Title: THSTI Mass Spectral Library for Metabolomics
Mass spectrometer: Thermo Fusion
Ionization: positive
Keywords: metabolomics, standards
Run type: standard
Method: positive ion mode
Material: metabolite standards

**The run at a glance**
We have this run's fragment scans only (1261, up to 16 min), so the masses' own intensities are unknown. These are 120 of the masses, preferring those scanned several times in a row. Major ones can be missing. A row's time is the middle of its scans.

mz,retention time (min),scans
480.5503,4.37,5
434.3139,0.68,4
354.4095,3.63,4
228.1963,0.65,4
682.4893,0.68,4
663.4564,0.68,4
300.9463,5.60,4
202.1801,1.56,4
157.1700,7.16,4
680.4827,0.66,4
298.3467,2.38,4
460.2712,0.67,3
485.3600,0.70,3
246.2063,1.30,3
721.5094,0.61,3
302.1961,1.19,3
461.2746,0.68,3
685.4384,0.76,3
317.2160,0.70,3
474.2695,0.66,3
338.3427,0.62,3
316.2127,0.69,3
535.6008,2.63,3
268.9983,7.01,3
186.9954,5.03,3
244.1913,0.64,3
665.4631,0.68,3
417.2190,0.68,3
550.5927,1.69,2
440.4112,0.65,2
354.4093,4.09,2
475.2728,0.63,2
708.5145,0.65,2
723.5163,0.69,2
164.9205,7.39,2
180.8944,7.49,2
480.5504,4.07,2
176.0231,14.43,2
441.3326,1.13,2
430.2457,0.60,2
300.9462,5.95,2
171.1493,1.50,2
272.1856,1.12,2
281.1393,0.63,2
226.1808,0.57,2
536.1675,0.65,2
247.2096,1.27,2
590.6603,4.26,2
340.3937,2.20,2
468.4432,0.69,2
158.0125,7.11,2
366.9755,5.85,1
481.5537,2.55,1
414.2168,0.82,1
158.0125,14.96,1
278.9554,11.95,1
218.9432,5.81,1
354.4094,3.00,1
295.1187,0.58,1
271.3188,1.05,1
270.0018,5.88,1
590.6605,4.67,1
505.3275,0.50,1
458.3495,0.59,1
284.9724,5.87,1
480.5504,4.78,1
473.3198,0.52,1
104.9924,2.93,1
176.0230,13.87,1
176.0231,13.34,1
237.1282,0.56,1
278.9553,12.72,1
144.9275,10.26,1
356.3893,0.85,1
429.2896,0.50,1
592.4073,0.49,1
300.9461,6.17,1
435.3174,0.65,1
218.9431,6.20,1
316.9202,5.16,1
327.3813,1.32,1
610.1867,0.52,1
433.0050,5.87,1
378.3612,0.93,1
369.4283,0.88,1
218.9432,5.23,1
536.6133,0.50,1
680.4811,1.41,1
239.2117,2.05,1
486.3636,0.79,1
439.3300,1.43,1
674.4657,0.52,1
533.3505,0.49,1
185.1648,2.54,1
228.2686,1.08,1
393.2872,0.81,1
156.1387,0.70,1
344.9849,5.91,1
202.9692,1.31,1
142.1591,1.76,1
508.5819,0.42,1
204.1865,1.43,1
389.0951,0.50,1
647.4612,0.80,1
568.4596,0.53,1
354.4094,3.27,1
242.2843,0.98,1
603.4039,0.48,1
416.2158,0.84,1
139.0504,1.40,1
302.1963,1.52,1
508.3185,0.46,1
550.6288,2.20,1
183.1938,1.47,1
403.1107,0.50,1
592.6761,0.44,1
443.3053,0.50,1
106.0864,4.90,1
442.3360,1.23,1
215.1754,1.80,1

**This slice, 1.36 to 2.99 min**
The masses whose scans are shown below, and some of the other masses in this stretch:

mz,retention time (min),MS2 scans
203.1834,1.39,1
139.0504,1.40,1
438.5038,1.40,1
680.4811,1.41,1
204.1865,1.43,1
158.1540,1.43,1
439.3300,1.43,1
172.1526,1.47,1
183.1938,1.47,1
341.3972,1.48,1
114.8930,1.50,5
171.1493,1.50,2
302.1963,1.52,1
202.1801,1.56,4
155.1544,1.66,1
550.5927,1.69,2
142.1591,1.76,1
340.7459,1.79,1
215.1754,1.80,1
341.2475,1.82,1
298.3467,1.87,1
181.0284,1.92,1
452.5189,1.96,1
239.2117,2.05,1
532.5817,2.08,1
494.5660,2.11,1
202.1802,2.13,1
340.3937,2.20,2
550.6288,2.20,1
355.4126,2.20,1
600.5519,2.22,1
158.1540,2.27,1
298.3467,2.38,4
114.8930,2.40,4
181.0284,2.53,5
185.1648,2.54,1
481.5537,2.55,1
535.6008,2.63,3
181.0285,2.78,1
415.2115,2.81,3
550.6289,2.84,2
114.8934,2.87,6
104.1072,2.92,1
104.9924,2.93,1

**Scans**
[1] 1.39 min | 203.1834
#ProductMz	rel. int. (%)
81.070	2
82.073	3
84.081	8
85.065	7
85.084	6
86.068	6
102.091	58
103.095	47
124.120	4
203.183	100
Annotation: Likely 4-Hydroxy-1-(2-hydroxyethyl)-2,2,6,6-tetramethylpiperidine, CC1(C)CC(O)CC(C)(C)N1CCO (C11H23NO2, [M+H]+). The selected precursor is its M+1 isotope peak. Estimated probability 0.73.

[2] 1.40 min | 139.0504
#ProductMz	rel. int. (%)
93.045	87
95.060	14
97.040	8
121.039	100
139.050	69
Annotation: Likely Urocanic acid, O=C(O)C=Cc1cnc[nH]1 (C6H6N2O2, [M+H]+). Estimated probability 0.80.
Assigned peaks:
- 93.045 C5H5N2+ loss of CH2O2
- 95.060 C5H7N2+ loss of CO2
- 97.040 C4H5N2O+ loss of C2H2O
- 121.039 C6H5N2O+ loss of H2O
- 139.050 C6H7N2O2+ precursor
Candidates for C6H6N2O2 [M+H]+, with the chance of each:
- Urocanic acid, O=C(O)C=Cc1cnc[nH]1: 0.80
- not listed: 0.20

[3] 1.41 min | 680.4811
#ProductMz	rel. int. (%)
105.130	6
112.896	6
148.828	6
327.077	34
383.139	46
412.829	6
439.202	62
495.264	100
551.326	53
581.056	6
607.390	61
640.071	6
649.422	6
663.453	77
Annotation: Ion formula C42H67NO4P+; adduct and structure open.

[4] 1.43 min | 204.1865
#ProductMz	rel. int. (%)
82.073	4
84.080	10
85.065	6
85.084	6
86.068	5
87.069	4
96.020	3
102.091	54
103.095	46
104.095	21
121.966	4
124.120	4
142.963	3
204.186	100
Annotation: Formula: undetermined. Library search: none.

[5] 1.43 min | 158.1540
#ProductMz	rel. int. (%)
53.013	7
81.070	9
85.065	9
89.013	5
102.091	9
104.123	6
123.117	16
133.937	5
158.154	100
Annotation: Likely formula C9H19NO ([M+H]+, ion C9H20NO+). Estimated probability 0.71.
Assigned peaks:
- 81.070 C6H9+
- 85.065 C5H9O+ loss of C4H11N
- 102.091 C5H12NO+ loss of C4H8
- 123.117 C9H15+ loss of H2O + NH3
- 158.154 C9H20NO+ precursor
Candidates for C9H19NO [M+H]+, with the chance of each:
- 2,2,6,6-Tetramethyl-4-piperidinol, CC1(C)CC(O)CC(C)(C)N1: 0.27
- 3-amino-3,5,5-trimethylcyclohexan-1-ol, CC1(C)CC(O)CC(C)(N)C1: 0.10
- not listed: 0.63

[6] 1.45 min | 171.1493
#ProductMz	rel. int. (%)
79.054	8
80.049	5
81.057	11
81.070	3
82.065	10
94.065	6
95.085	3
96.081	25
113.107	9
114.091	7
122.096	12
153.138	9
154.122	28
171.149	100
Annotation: Likely formula C9H18N2O ([M+H]+, ion C9H19N2O+). Estimated probability 0.99.
Assigned peaks:
- 79.054 C6H7+
- 80.049 C5H6N+
- 81.070 C6H9+ loss of C3H10N2O
- 82.065 C5H8N+ loss of C4H11NO
- 94.065 C6H8N+
- 95.085 C7H11+ loss of C2H8N2O
- 96.081 C6H10N+ loss of C3H9NO
- 113.107 C6H13N2+ loss of C3H6O
- 114.091 C6H12NO+ loss of C3H7N
- 122.096 C8H12N+
- 153.138 C9H17N2+ loss of H2O
- 154.122 C9H16NO+ loss of NH3
- 171.149 C9H19N2O+ precursor

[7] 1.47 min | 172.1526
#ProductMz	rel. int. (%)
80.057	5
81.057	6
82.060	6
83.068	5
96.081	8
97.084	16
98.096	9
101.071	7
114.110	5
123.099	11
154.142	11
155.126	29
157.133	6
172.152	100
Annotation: Ion formula C9H19N2O+; adduct and structure open. The selected precursor is its M+1 isotope peak.

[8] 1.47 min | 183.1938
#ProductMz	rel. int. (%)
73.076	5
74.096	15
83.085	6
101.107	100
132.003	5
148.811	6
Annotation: Formula: undetermined. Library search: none.

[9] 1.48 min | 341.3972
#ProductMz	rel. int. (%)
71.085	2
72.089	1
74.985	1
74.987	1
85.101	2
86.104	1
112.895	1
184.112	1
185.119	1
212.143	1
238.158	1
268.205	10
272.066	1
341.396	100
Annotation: Small ions: 85.101 C6H13+, 71.085 C5H11+. Formula: undetermined. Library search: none.

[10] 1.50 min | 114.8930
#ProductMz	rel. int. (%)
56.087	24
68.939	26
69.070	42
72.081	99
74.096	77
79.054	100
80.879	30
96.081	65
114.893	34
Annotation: Formula: undetermined. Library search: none.

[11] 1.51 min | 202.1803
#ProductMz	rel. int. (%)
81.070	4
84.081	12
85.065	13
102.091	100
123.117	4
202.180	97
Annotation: C11H23NO2, seen as [M+H]+. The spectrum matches 4-Hydroxy-1-(2-hydroxyethyl)-2,2,6,6-tetramethylpiperidine, CC1(C)CC(O)CC(C)(C)N1CCO (MSI level 2).
Assigned peaks:
- 81.070 C6H9+
- 84.081 C5H10N+ tetrahydropyridinium (piperidine type)
- 85.065 C5H9O+
- 102.091 C5H12NO+
- 123.117 C9H15+
- 202.180 C11H24NO2+ precursor

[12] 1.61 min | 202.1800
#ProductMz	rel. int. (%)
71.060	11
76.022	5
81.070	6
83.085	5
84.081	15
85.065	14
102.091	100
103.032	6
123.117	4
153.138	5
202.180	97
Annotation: Level 2: 4-Hydroxy-1-(2-hydroxyethyl)-2,2,6,6-tetramethylpiperidine | C11H23NO2 | [M+H]+ | CC1(C)CC(O)CC(C)(C)N1CCO.
Assigned peaks:
- 81.070 C6H9+
- 83.085 C6H11+
- 84.081 C5H10N+ tetrahydropyridinium (piperidine type)
- 85.065 C5H9O+
- 102.091 C5H12NO+
- 123.117 C9H15+
- 202.180 C11H24NO2+ precursor

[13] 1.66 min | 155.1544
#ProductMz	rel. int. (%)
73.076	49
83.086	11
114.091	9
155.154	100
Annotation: Ion formula C9H19N2+; adduct and structure open. Estimated probability 0.99. Likely class: Organonitrogen compounds.
Assigned peaks:
- 73.076 C3H9N2+ loss of C6H10
- 83.086 C6H11+ loss of C3H8N2
- 155.154 C9H19N2+ precursor
Candidates for C9H18N2 [M+H]+, with the chance of each:
- N'-cyclohexyl-N,N-dimethylmethanimidamide, CN(C)C=NC1CCCCC1: 0.14
- N'-cyclohexylpropanimidamide, CCC(N)=NC1CCCCC1: 0.11
- N-cyclohexyl-N-methylethanimidamide, CC(=N)N(C)C1CCCCC1: 0.03
- not listed: 0.72

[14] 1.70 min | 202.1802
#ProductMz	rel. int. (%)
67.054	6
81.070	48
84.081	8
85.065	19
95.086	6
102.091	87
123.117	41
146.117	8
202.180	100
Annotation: 4-Hydroxy-1-(2-hydroxyethyl)-2,2,6,6-tetramethylpiperidine, C11H23NO2, [M+H]+, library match (level 2). SMILES CC1(C)CC(O)CC(C)(C)N1CCO.
Assigned peaks:
- 67.054 C5H7+
- 81.070 C6H9+
- 84.081 C5H10N+ tetrahydropyridinium (piperidine type)
- 85.065 C5H9O+
- 95.086 C7H11+
- 102.091 C5H12NO+
- 123.117 C9H15+
- 146.117 C7H16NO2+ loss of C4H8
- 202.180 C11H24NO2+ precursor

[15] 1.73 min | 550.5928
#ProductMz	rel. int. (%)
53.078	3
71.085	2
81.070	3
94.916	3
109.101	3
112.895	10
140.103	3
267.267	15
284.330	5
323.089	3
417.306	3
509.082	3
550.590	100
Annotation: Ion formula probably C37H76NO+.

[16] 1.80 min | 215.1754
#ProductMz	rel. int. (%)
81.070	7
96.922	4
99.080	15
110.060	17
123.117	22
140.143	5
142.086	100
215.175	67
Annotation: Tentatively methyl N-(2,2,6,6-tetramethylpiperidin-4-yl)carbamate, COC(=O)NC1CC(C)(C)NC(C)(C)C1 (C11H22N2O2, [M+H]+). Estimated probability 0.57.
Assigned peaks:
- 81.070 C6H9+
- 99.080 C6H11O+
- 110.060 C6H8NO+
- 123.117 C9H15+ loss of C2H8N2O2
- 140.143 C9H18N+ loss of C2H5NO2
- 142.086 C7H12NO2+ loss of C4H11N
- 215.175 C11H23N2O2+ precursor
Candidates for C11H22N2O2 [M+H]+, with the chance of each:
- methyl N-(2,2,6,6-tetramethylpiperidin-4-yl)carbamate, COC(=O)NC1CC(C)(C)NC(C)(C)C1: 0.57
- not listed: 0.43

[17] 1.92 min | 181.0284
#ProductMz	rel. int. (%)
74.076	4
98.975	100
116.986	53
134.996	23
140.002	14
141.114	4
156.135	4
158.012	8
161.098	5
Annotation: Reads as calcium adduct ion (CaC6H9N2O2+). Estimated probability 0.89.

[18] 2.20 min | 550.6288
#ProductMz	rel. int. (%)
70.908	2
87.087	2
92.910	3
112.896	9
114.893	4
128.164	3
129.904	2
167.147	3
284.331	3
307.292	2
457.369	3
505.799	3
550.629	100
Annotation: Ion formula probably C38H80N+.

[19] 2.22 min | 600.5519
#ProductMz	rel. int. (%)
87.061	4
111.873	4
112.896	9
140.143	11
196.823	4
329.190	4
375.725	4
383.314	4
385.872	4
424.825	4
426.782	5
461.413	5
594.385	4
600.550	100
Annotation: Ion formula probably C35H67N8+. The selected precursor is its M+1 isotope peak.

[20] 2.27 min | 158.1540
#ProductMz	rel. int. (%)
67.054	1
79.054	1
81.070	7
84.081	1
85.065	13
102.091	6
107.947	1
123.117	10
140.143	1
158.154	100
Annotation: Tentatively 2,2,6,6-Tetramethyl-4-piperidinol, CC1(C)CC(O)CC(C)(C)N1 (C9H19NO, [M+H]+). Estimated probability 0.53.
Assigned peaks:
- 67.054 C5H7+
- 79.054 C6H7+
- 81.070 C6H9+
- 84.081 C5H10N+ loss of C4H10O
- 85.065 C5H9O+ loss of C4H11N
- 102.091 C5H12NO+ loss of C4H8
- 123.117 C9H15+ loss of H2O + NH3
- 140.143 C9H18N+ loss of H2O
- 158.154 C9H20NO+ precursor
Candidates for C9H19NO [M+H]+, with the chance of each:
- 2,2,6,6-Tetramethyl-4-piperidinol, CC1(C)CC(O)CC(C)(C)N1: 0.53
- 6-ethyl-2,2-dimethylpiperidin-4-ol, CCC1CC(O)CC(C)(C)N1: 0.06
- 5-amino-1,3,3-trimethylcyclohexan-1-ol, CC1(C)CC(N)CC(C)(O)C1: 0.03
- not listed: 0.38

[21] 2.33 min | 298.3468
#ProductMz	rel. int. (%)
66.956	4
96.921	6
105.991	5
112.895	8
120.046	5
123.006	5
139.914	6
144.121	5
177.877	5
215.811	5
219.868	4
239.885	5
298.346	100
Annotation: Ion formula probably C20H44N+.

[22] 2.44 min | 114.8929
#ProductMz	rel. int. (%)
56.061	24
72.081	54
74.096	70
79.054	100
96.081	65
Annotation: Formula: undetermined. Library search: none.

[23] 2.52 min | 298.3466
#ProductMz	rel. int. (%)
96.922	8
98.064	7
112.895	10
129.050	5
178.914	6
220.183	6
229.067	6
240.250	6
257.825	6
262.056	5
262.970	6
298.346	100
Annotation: Ion formula probably C20H44N+.

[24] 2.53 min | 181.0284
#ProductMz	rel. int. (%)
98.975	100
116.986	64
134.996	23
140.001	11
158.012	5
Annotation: Reads as calcium adduct ion (CaC6H9N2O2+). Estimated probability 0.89.

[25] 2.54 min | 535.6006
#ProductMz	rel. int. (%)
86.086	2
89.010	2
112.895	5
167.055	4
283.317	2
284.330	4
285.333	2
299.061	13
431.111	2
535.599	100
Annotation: Likely siloxane background ion. Estimated probability 0.95.

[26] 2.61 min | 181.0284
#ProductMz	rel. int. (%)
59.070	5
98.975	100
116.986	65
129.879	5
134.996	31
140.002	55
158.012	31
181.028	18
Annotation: Reads as calcium adduct ion (CaC6H9N2O2+). Estimated probability 0.89.

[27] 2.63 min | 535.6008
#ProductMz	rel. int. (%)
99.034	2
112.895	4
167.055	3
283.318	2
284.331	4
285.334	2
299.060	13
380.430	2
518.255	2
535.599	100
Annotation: Likely siloxane background ion. Estimated probability 0.95.

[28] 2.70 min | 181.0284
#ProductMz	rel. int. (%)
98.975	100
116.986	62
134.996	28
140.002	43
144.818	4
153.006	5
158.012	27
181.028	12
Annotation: Reads as calcium adduct ion (CaC6H9N2O2+). Estimated probability 0.89.

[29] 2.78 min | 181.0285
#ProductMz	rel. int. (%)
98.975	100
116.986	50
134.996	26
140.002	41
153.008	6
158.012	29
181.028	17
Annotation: Reads as calcium adduct ion (CaC6H9N2O2+). Estimated probability 0.89.

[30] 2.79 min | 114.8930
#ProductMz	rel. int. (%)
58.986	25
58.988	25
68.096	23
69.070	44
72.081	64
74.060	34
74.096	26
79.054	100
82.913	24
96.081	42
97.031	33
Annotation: Formula: undetermined. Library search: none.

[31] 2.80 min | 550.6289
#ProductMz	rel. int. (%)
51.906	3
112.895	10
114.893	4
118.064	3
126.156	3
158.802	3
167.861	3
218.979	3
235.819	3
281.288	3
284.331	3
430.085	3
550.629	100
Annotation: Ion formula probably C38H80N+.

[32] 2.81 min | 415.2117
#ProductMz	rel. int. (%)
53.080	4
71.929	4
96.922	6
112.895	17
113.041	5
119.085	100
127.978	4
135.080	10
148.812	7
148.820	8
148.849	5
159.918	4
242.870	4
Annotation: Likely formula C24H30O6 ([M+H]+, ion C24H31O6+). Estimated probability 0.72.
Assigned peaks:
- 119.085 C9H11+
- 135.080 C9H11O+
Candidates, with the chance of each:
- Dimethyldibenzylidene sorbitol, Cc1ccc(C2OC3COC(c4ccc(C)c(C)c4)OC3C(C(O)CO)O2)cc1C as [M+H]+: 0.18
- CCc1ccc(C2OC3COC(c4ccc(CC)cc4)OC3C(C(O)CO)O2)cc1 as [M+H]+: 0.16
- Schizandrin, COc1cc2c(c(OC)c1OC)-c1c(cc(OC)c(OC)c1OC)CC(C)(O)C(C)C2 as [M+H-H2O]+: 0.13
- not listed: 0.53

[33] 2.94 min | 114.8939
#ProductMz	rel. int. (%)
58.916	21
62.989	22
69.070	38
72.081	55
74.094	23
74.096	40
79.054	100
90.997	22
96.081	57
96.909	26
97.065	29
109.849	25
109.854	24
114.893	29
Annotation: Formula: undetermined. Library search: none.

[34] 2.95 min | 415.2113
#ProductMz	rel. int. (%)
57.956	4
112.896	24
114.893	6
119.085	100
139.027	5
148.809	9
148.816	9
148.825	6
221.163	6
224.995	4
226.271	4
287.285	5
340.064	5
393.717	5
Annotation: Ion formula probably C24H31O6+. Estimated probability 0.79.
Assigned peaks:
- 119.085 C9H11+

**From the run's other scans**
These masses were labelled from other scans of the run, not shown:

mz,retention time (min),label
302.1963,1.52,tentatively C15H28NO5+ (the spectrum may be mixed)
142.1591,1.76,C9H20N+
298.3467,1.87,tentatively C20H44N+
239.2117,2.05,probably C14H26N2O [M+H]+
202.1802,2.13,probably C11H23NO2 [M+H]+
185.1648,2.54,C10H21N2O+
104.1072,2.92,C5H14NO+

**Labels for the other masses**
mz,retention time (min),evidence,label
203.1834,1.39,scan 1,perhaps an isotope peak of C11H24NO2+
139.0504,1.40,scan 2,"likely Urocanic acid, C6H6N2O2 [M+H]+"
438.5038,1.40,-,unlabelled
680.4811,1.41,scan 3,probably C42H67NO4P+
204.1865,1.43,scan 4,unlabelled
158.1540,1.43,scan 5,probably C9H19NO [M+H]+
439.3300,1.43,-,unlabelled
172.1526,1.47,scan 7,perhaps an isotope peak of C9H19N2O+
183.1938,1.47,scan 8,unlabelled
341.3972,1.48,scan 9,unlabelled
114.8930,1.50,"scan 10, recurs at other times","unlabelled (perhaps background, or a peak's tail)"
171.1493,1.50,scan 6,probably C9H18N2O [M+H]+
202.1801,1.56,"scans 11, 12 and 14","putatively 4-Hydroxy-1-(2-hydroxyethyl)-2,2,6,6-tetramethylpiperidine, C11H23NO2 [M+H]+, usually a lab contaminant"
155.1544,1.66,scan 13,C9H19N2+
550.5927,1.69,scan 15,tentatively C37H76NO+
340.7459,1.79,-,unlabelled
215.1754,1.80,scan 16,"tentatively methyl N-(2,2,6,6-tetramethylpiperidin-4-yl)carbamate, C11H22N2O2 [M+H]+"
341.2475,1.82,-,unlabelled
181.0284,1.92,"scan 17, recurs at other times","probably a calcium adduct ion (perhaps background, or a peak's tail)"
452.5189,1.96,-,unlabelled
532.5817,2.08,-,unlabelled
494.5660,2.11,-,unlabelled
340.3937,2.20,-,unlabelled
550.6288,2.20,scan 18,tentatively C38H80N+
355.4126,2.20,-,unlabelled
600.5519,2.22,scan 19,perhaps an isotope peak of C35H67N8+
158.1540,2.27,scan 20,"tentatively 2,2,6,6-Tetramethyl-4-piperidinol, C9H19NO [M+H]+, usually a lab contaminant"
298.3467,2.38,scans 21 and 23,tentatively C20H44N+
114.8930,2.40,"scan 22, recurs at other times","unlabelled (perhaps background, or a peak's tail)"
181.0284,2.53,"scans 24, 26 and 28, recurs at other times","probably a calcium adduct ion (perhaps background, or a peak's tail)"
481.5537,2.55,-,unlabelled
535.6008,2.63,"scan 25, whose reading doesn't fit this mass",unlabelled
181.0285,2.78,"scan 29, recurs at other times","probably a calcium adduct ion (perhaps background, or a peak's tail)"
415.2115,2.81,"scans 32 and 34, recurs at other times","probably C24H30O6 [M+H]+ (perhaps background, or a peak's tail)"
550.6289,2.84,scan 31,tentatively C38H80N+
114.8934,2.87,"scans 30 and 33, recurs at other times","unlabelled (perhaps background, or a peak's tail)"
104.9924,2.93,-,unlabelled